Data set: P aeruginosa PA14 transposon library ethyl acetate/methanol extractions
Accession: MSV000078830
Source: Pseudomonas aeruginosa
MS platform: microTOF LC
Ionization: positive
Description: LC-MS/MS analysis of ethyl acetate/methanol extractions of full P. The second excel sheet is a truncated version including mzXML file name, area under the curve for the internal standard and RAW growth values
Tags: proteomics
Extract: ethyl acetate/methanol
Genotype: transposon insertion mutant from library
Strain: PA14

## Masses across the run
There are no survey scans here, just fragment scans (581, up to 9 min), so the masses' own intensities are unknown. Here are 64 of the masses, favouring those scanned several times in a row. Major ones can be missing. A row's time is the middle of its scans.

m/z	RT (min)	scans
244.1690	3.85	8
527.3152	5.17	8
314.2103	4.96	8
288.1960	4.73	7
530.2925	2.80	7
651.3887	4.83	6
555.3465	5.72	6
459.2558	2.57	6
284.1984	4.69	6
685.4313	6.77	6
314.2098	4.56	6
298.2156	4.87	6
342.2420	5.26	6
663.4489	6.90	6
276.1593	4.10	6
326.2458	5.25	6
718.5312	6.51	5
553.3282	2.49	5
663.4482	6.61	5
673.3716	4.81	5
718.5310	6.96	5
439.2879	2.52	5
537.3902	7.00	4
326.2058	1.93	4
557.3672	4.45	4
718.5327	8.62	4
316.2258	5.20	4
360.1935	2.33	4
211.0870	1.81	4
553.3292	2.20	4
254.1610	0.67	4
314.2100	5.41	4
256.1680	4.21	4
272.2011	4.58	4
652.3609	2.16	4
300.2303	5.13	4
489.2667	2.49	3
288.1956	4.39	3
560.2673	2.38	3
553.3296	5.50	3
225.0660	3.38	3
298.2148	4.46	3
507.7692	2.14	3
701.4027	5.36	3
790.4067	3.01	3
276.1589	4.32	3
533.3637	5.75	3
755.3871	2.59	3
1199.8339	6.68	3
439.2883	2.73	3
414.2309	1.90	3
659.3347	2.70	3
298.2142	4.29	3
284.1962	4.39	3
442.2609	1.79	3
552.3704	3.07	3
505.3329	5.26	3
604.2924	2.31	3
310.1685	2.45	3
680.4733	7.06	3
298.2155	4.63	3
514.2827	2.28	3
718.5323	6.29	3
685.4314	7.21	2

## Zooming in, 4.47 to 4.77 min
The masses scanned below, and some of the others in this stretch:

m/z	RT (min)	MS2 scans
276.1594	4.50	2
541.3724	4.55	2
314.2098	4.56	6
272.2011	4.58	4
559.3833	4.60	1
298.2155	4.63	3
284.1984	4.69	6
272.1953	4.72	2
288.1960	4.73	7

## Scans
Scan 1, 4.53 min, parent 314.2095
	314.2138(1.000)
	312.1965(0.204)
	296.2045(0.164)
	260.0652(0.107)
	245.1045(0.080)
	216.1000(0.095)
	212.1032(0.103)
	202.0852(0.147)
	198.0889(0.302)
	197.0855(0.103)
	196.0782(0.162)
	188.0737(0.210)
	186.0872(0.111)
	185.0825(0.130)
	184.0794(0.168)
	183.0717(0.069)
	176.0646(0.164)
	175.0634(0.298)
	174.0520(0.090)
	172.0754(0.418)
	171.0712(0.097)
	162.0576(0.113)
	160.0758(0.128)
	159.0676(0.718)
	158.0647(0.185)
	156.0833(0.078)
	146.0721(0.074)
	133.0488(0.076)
Ion formula probably C20H28NO2+.

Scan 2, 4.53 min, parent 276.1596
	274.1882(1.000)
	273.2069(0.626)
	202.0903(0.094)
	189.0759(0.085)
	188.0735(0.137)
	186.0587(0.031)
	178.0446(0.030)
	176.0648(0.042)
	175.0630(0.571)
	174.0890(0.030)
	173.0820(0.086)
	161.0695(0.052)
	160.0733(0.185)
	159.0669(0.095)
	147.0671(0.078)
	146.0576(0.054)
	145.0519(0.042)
C16H22NO3+; most likely C16H21NO3 as [M+H]+. No structure assigned. Some main peaks are unassigned, so the spectrum may be mixed.

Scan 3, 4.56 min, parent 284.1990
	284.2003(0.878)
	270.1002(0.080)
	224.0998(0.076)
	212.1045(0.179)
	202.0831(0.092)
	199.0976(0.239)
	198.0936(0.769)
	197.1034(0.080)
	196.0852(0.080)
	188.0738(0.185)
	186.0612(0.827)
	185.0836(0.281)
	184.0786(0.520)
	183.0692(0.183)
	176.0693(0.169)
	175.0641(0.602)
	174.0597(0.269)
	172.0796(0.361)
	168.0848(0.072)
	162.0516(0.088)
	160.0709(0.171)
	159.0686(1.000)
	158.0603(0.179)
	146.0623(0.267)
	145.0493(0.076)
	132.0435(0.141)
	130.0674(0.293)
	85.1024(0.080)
C19H26NO+; most likely C19H25NO as [M+H]+. No structure assigned.

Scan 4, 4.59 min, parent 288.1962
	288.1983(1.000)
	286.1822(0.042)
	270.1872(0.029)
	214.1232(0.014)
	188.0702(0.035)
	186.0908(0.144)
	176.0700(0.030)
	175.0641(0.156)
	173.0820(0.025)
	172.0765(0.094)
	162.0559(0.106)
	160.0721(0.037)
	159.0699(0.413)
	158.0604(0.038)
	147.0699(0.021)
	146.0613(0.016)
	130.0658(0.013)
The ion is C18H26NO2+. Confidence 1.00. Class: Quinolines and derivatives.
Peaks: 158.0604 = C10H8NO+; 162.0559 = C9H8NO2+; 172.0765 = C11H10NO+; 186.0908 = C12H12NO+; 188.0702 = C11H10NO2+; 270.1872 = C18H24NO+ loss of H2O; 288.1983 = C18H26NO2+ (precursor)

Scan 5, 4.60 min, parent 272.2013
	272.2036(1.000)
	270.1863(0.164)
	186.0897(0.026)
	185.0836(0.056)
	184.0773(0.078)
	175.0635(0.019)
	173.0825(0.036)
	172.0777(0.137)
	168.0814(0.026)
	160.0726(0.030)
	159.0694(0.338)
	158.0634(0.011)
Ion formula probably C18H26NO+. A better scan would help confirm this.

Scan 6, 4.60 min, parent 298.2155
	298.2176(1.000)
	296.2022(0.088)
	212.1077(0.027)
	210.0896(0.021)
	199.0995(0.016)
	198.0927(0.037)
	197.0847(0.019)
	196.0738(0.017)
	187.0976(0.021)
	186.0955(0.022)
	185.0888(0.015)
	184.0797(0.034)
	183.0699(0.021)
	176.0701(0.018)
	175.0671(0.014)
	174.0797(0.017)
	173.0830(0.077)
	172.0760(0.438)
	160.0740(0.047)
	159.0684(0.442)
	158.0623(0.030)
Tentatively CCCCCCCCC=CCc1cc(=O)c2ccccc2[nH]1 or a related isomer (C20H27NO, [M+H]+). Confidence 0.51. Class: Quinolines and derivatives.
Peaks: 172.0760 = C11H10NO+; 198.0927 = C13H12NO+; 212.1077 = C14H14NO+ loss of C6H14; 298.2176 = C20H28NO+ (precursor)

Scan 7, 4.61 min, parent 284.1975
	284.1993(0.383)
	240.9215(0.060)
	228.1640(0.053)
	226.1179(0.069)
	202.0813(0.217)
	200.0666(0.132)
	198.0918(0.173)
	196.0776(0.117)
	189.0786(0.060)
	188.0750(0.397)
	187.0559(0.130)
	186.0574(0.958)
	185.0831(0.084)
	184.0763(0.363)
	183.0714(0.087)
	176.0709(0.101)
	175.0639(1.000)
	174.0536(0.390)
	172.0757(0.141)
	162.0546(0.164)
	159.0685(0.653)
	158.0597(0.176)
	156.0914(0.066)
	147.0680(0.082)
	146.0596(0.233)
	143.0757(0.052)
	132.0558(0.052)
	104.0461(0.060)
Reads as calcium adduct ion (CaC13H30N3O+). Confidence 0.91.

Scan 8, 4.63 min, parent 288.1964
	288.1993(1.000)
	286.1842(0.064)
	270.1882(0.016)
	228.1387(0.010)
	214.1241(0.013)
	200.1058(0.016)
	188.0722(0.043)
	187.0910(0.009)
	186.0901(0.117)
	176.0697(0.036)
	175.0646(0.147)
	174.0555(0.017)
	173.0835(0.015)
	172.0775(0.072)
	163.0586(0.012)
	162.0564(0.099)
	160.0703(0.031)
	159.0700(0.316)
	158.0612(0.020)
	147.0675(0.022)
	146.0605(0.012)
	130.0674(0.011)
The ion is C18H26NO2+. Confidence 1.00. Class: Quinolines and derivatives.
Peaks: 158.0612 = C10H8NO+; 162.0564 = C9H8NO2+; 172.0775 = C11H10NO+; 174.0555 = C10H8NO2+; 186.0901 = C12H12NO+; 188.0722 = C11H10NO2+; 200.1058 = C13H14NO+ loss of C5H12O; 214.1241 = C14H16NO+ loss of C4H10O; 270.1882 = C18H24NO+ loss of H2O

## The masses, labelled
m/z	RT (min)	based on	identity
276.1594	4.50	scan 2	probably C16H21NO3 [M+H]+ (the spectrum may be mixed)
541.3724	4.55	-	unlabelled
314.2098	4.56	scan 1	tentatively C20H28NO2+
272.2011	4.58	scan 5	tentatively C18H26NO+
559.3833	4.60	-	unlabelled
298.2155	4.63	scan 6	tentatively CCCCCCCCC=CCc1cc(=O)c2ccccc2[nH]1 or an isomer, C20H27NO [M+H]+
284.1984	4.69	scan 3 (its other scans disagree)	probably C19H25NO [M+H]+
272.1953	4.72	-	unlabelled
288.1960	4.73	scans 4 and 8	C18H26NO2+